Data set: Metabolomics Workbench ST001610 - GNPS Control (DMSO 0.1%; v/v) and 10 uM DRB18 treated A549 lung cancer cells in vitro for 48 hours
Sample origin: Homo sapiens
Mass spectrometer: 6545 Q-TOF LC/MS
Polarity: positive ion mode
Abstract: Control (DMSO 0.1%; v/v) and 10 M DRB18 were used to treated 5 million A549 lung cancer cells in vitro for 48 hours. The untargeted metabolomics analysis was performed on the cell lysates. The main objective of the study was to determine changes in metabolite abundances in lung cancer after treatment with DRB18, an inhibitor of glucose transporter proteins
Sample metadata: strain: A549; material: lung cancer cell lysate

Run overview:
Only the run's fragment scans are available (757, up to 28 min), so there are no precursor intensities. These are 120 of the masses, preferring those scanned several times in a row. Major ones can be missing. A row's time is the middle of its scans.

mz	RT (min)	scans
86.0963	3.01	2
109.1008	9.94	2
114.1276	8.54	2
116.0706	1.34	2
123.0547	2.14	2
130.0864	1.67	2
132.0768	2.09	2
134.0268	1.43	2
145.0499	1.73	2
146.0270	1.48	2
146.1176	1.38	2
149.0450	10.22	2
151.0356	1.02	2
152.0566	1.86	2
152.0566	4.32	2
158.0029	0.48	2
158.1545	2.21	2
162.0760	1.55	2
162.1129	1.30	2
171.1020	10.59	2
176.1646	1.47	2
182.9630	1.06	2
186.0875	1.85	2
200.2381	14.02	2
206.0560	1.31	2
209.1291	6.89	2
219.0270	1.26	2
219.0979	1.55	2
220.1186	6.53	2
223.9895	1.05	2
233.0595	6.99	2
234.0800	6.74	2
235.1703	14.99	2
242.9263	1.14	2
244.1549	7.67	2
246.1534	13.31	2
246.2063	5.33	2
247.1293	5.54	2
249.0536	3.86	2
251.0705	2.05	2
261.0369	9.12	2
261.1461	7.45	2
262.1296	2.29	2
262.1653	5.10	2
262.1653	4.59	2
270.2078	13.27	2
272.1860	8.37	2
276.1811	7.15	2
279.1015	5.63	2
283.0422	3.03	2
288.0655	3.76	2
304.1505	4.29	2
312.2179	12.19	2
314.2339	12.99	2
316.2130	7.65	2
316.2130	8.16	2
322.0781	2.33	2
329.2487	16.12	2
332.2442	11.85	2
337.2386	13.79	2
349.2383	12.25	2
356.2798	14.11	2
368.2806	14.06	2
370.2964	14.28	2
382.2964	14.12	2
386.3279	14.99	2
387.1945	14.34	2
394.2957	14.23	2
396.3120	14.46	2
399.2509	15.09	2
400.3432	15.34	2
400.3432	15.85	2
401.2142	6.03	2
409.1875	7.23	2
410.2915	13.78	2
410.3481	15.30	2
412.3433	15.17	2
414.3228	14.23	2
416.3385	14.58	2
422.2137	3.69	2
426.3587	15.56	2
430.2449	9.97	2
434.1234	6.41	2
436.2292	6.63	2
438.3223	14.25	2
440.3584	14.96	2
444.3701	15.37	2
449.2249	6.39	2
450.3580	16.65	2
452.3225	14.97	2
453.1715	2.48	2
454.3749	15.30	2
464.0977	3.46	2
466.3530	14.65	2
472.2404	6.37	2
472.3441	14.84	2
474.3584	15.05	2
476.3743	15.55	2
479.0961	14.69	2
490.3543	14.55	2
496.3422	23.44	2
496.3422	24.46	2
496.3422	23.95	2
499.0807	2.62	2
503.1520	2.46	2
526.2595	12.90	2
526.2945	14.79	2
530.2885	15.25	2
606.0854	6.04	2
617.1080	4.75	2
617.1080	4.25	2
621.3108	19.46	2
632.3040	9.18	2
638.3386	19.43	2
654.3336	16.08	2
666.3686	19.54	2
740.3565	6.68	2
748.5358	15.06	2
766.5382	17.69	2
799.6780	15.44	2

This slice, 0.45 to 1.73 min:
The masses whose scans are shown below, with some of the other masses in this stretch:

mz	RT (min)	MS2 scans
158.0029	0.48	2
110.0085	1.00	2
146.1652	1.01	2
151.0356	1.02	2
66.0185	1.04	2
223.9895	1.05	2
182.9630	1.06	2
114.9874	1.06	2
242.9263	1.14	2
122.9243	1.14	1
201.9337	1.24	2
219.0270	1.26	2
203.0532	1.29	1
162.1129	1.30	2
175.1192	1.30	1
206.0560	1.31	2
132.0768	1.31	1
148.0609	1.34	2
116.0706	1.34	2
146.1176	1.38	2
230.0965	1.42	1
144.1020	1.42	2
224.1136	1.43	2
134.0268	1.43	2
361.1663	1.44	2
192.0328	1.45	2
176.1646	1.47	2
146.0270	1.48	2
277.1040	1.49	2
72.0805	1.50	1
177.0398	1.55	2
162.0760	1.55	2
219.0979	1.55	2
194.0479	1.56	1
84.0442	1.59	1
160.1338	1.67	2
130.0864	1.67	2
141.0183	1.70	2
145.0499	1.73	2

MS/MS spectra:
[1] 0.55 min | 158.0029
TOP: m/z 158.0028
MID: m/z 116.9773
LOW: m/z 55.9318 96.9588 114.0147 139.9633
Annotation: Likely inorganic or metal-containing ion.

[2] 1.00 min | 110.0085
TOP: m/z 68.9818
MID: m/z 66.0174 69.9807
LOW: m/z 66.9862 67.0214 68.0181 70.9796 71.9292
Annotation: Likely inorganic or metal-containing ion.

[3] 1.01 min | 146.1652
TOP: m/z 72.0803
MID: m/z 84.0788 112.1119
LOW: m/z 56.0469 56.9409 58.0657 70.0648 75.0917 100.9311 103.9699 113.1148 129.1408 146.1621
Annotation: Putatively spermidine (C7H19N3, [M+H]+): NCCCCNCCCN.
Annotated peaks: m/z 75.0917 C3H11N2+ | m/z 72.0803 C4H10N+ from *CCCCN | m/z 58.0657 C3H8N+

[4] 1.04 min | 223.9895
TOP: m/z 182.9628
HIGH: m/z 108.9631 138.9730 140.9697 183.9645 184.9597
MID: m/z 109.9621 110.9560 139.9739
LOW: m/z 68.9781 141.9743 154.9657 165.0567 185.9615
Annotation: Likely inorganic or metal-containing ion.

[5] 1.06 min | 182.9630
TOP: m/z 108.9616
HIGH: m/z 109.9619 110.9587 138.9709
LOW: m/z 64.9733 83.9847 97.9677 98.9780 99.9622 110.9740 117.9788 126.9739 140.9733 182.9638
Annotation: Likely inorganic or metal-containing ion.

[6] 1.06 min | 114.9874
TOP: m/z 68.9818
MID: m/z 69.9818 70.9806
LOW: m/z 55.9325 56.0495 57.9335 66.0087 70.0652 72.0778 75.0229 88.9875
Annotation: Likely inorganic or metal-containing ion.

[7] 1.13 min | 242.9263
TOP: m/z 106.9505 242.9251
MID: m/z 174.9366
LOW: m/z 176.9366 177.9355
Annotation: Likely inorganic or metal-containing ion.

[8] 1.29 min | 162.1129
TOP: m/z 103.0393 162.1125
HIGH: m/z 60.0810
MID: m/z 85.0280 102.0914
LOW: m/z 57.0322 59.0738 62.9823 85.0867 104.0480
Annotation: Composition C7H16NO3+; not identified further.
Annotated peaks: m/z 162.1125 C7H16NO3+ precursor | m/z 103.0393 C4H7O3+ | m/z 102.0914 C5H12NO+ | m/z 85.0280 C4H5O2+ | m/z 60.0810 C3H10N+

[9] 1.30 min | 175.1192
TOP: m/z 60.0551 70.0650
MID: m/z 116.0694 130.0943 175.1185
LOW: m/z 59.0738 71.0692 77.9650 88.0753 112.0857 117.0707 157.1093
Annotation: Arginine, C6H14N4O2, [M+H]+, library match (level 2). SMILES C(=O)(O)C(N)CCCNC(=N)N Regioisomers cannot be ruled out by MS2.
Annotated peaks: m/z 175.1185 C6H15N4O2+ precursor | m/z 88.0753 C4H10NO+ | m/z 70.0650 C4H8N+

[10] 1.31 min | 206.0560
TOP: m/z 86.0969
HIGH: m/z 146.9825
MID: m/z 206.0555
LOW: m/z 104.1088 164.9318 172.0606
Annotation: [M+Na]+ of C5H14NO4P, probably Phosphocholine, C[N+](C)(C)CCOP(=O)([O-])O. Class: Organic phosphoric acids and derivatives.
Annotated peaks: m/z 206.0555 C5H14NNaO4P+ precursor | m/z 146.9825 C2H5NaO4P+ | m/z 86.0969 C5H12N+
Chance of each structure for C5H14NO4P [M+Na]+: Phosphocholine, C[N+](C)(C)CCOP(=O)([O-])O, p=0.85 | something else, p=0.15

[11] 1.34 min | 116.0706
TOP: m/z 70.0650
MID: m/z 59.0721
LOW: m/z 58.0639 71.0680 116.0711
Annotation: Composition C5H10NO2+; not identified further. May be an in-source fragment.
Annotated peaks: m/z 116.0711 C5H10NO2+ precursor | m/z 70.0650 C4H8N+

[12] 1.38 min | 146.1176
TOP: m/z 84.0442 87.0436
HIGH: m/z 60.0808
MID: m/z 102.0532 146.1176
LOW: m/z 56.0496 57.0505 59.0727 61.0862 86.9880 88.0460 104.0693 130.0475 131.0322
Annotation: Composition C7H16NO2+; not identified further.
Annotated peaks: m/z 146.1176 C7H16NO2+ precursor | m/z 87.0436 C4H7O2+ | m/z 84.0442 C4H6NO+ | m/z 60.0808 C3H10N+

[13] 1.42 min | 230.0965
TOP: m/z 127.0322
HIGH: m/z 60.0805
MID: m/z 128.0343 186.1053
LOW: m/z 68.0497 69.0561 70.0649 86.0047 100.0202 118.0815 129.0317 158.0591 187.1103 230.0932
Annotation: Level 2: Ergothioneine | C9H16N3O2S | [M]+ | C[N+](C)(C)C(Cc1c[nH]c(=S)[nH]1)C(=O)O.
Annotated peaks: m/z 230.0932 C9H16N3O2S+ precursor | m/z 186.1053 C8H16N3S+ | m/z 127.0322 C5H7N2S+ | m/z 68.0497 C4H6N+ | m/z 60.0805 C3H10N+ protonated trimethylamine

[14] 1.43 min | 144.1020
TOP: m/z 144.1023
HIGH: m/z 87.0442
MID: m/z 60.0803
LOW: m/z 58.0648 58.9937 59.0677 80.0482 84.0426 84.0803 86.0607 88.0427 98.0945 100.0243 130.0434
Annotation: Composition C7H14NO2+; not identified further.
Annotated peaks: m/z 144.1023 C7H14NO2+ precursor | m/z 87.0442 C4H7O2+ | m/z 86.0607 C4H8NO+ | m/z 84.0803 C5H10N+ | m/z 60.0803 C3H10N+ | m/z 58.0648 C3H8N+
Chance of each structure for C7H14NO2 [M]+: 2-(1-methylaziridin-1-ium-1-yl)ethyl acetate, CC(=O)OCC[N+]1(C)CC1, p=0.10 | 2-acetyloxyethenyl(trimethyl)azanium, CC(=O)OC=C[N+](C)(C)C, p=0.04 | something else, p=0.86

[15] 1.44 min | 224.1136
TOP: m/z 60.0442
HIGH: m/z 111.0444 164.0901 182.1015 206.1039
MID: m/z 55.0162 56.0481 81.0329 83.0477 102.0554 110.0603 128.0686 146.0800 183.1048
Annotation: Likely formula C8H17NO6 ([M+H]+, ion C8H18NO6+).
Annotated peaks: m/z 182.1015 C6H16NO5+ | m/z 146.0800 C6H12NO3+ | m/z 111.0444 C6H7O2+ | m/z 110.0603 C6H8NO+ | m/z 102.0554 C4H8NO2+ | m/z 81.0329 C5H5O+ | m/z 60.0442 C2H6NO+
Chance of each structure for C8H17NO6 [M+H]+: N-(1,3,4,5,6-pentahydroxyhexan-2-yl)acetamide, CC(=O)NC(CO)C(O)C(O)C(O)CO, p=0.45 | N-[(2S,3R,4R,5R)-2,3,4,5,6-pentahydroxyhexyl]acetamide, CC(=O)NCC(O)C(O)C(O)C(O)CO, p=0.10 | CC(=O)NC(CO)C(O)C(CO)OCO, p=0.04 | something else, p=0.41

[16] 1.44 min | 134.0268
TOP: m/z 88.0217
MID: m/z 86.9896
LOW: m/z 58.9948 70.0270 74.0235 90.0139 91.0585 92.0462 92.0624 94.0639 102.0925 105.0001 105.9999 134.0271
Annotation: [M+H]+ of C4H7NO2S, probably Thiazolidine-4-carboxylic acid, O=C(O)C1CSCN1.
Annotated peaks: m/z 134.0271 C4H8NO2S+ precursor | m/z 88.0217 C3H6NS+ | m/z 86.9896 C3H3OS+ | m/z 58.9948 C2H3S+
Chance of each structure for C4H7NO2S [M+H]+: Thiazolidine-4-carboxylic acid, O=C(O)C1CSCN1, p=0.81 | something else, p=0.19

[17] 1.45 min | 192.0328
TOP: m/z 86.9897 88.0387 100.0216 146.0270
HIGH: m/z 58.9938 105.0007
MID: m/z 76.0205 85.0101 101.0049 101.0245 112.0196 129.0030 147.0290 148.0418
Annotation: Tentatively 2-methyl-1,3-thiazolidine-2,4-dicarboxylic acid, CC1(C(=O)O)NC(C(=O)O)CS1 (C6H9NO4S, [M+H]+).
Annotated peaks: m/z 148.0418 C5H10NO2S+ | m/z 146.0270 C5H8NO2S+ | m/z 105.0007 C3H5O2S+ | m/z 101.0049 C4H5OS+ | m/z 100.0216 C4H6NS+ | m/z 88.0387 C3H6NO2+ | m/z 86.9897 C3H3OS+ | m/z 85.0101 C4H5S+ | m/z 76.0205 C2H6NS+
Chance of each structure for C6H9NO4S [M+H]+: 2-methyl-1,3-thiazolidine-2,4-dicarboxylic acid, CC1(C(=O)O)NC(C(=O)O)CS1, p=0.50 | 2-(carboxymethyl)-1,3-thiazolidine-4-carboxylic acid, O=C(O)CC1NC(C(=O)O)CS1, p=0.06 | thiomorpholine-3,5-dicarboxylic acid, O=C(O)C1CSCC(C(=O)O)N1, p=0.06 | thiomorpholine-2,5-dicarboxylic acid, O=C(O)C1CSC(C(=O)O)CN1, p=0.05 | 2-methyl-1,3-thiazolidine-2,5-dicarboxylic acid, CC1(C(=O)O)NCC(C(=O)O)S1, p=0.04 | something else, p=0.29

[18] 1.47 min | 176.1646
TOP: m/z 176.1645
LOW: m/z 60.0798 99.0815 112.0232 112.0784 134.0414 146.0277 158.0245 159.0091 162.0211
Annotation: Ion formula probably C9H22NO2+.

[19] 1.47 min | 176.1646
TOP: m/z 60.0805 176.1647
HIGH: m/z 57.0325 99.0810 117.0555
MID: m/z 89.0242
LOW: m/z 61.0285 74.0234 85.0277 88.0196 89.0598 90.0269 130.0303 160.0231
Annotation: Composition C9H22NO2+; not identified further.
Annotated peaks: m/z 176.1647 C9H22NO2+ precursor | m/z 99.0810 C6H11O+ | m/z 61.0285 C2H5O2+ | m/z 60.0805 C3H10N+ | m/z 57.0325 C3H5O+
Chance of each structure for C9H22NO2 [M]+: CCC(O)CC(O)C[N+](C)(C)C (in silico), p=0.16 | 5,6-dihydroxyhexyl(trimethyl)azanium, C[N+](C)(C)CCCCC(O)CO, p=0.05 | (2-hydroxy-3-propoxypropyl)-trimethylazanium, CCCOCC(O)C[N+](C)(C)C, p=0.03 | something else, p=0.76

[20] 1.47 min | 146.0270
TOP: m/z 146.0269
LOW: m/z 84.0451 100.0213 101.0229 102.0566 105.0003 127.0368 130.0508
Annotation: Composition C5H8NO2S+; not identified further. This scan alone may not settle the call.

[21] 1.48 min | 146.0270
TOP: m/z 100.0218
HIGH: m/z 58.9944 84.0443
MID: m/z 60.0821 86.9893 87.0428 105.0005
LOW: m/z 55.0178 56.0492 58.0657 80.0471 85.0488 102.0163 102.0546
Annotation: Composition C5H8NO2S+; not identified further. May be an in-source fragment.
Annotated peaks: m/z 105.0005 C3H5O2S+ | m/z 102.0546 C4H8NO2+ | m/z 100.0218 C4H6NS+ | m/z 86.9893 C3H3OS+ | m/z 84.0443 C4H6NO+ | m/z 58.9944 C2H3S+ | m/z 58.0657 C3H8N+ | m/z 56.0492 C3H6N+ | m/z 55.0178 C3H3O+

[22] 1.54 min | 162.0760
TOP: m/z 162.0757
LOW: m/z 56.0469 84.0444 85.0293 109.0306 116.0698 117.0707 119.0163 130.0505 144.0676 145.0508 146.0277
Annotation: Tentatively Glutamic acid gamma methyl ester, COC(=O)CCC(N)C(=O)O (C6H11NO4, [M+H]+). Class: Carboxylic acids and derivatives. This scan alone may not settle the call.
Annotated peaks: m/z 162.0757 C6H12NO4+ precursor | m/z 130.0505 C5H8NO3+ | m/z 116.0698 C5H10NO2+ | m/z 84.0444 C4H6NO+
Chance of each structure for C6H11NO4 [M+H]+: Glutamic acid gamma methyl ester, COC(=O)CCC(N)C(=O)O, p=0.60 | methyl glutamate, COC(=O)C(N)CCC(=O)O, p=0.03 | something else, p=0.37

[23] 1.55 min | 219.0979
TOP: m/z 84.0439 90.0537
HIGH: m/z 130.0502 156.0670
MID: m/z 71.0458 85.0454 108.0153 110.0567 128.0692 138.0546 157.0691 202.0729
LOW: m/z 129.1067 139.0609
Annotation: Composition C8H15N2O5+; not identified further. This scan alone may not settle the call.

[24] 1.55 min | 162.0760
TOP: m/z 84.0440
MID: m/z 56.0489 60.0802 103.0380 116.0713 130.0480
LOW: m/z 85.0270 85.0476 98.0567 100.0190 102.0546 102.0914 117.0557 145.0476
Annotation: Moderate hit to Glutamic acid gamma methyl ester, COC(=O)CCC(N)C(=O)O; C6H11NO4 as [M+H]+. The formula is firmer than the structure.
Annotated peaks: m/z 116.0713 C5H10NO2+ | m/z 103.0380 C4H7O3+ | m/z 102.0546 C4H8NO2+ | m/z 84.0440 C4H6NO+ | m/z 56.0489 C3H6N+

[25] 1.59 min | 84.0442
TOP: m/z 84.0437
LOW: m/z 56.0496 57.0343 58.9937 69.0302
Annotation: Composition C4H6NO+; not identified further. May be an in-source fragment.
Annotated peaks: m/z 84.0437 C4H6NO+ precursor | m/z 57.0343 C3H5O+ | m/z 56.0496 C3H6N+

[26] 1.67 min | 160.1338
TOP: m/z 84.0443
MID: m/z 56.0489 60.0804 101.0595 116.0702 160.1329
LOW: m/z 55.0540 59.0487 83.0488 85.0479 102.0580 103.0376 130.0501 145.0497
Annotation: Composition C8H18NO2+; not identified further.
Annotated peaks: m/z 160.1329 C8H18NO2+ precursor | m/z 116.0702 C5H10NO2+ | m/z 101.0595 C5H9O2+ | m/z 84.0443 C4H6NO+ | m/z 83.0488 C5H7O+ | m/z 60.0804 C3H10N+ | m/z 56.0489 C3H6N+ | m/z 55.0540 C4H7+

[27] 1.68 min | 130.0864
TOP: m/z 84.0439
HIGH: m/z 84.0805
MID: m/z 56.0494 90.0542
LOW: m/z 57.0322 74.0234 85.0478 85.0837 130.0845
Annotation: Composition C6H12NO2+; not identified further.
Annotated peaks: m/z 90.0542 C3H8NO2+ | m/z 84.0805 C5H10N+ | m/z 84.0439 C4H6NO+ | m/z 74.0234 C2H4NO2+ | m/z 56.0494 C3H6N+

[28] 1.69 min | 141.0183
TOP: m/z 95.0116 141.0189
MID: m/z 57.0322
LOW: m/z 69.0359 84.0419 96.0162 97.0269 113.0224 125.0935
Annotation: Composition C6H5O4+; not identified further. This scan alone may not settle the call.

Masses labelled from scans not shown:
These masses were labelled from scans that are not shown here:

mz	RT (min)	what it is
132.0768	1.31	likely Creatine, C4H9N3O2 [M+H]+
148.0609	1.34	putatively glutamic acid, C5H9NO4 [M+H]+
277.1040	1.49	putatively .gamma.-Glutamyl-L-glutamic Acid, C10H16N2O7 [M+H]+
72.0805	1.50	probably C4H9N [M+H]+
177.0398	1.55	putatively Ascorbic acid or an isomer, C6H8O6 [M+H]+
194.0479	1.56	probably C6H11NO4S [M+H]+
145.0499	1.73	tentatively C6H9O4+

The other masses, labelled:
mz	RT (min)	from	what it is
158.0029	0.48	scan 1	probably an inorganic or metal-containing ion
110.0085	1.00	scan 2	probably an inorganic or metal-containing ion
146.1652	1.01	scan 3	putatively spermidine, C7H19N3 [M+H]+
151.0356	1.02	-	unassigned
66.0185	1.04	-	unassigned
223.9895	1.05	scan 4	probably an inorganic or metal-containing ion
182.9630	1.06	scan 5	probably an inorganic or metal-containing ion
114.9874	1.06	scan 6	probably an inorganic or metal-containing ion
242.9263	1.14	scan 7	probably an inorganic or metal-containing ion
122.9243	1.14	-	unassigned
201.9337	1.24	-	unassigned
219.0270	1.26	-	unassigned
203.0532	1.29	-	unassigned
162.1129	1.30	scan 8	C7H16NO3+
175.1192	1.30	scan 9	putatively Arginine, C6H14N4O2 [M+H]+
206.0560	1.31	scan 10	likely Phosphocholine, C5H14NO4P [M+Na]+
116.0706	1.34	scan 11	C5H10NO2+
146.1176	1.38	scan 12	C7H16NO2+
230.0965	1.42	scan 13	putatively Ergothioneine, C9H16N3O2S [M]+
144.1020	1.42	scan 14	C7H14NO2+
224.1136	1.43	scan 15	probably C8H17NO6 [M+H]+
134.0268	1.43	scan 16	likely Thiazolidine-4-carboxylic acid, C4H7NO2S [M+H]+
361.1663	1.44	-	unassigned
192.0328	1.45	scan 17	tentatively 2-methyl-1,3-thiazolidine-2,4-dicarboxylic acid, C6H9NO4S [M+H]+
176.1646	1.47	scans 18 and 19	tentatively C9H22NO2+
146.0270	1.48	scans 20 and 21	probably C5H8NO2S+
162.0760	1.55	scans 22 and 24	tentatively Glutamic acid gamma methyl ester, C6H11NO4 [M+H]+
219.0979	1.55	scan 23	probably C8H15N2O5+
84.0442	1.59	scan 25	probably C4H6NO+
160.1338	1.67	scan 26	C8H18NO2+
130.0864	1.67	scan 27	C6H12NO2+
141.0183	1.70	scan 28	probably C6H5O4+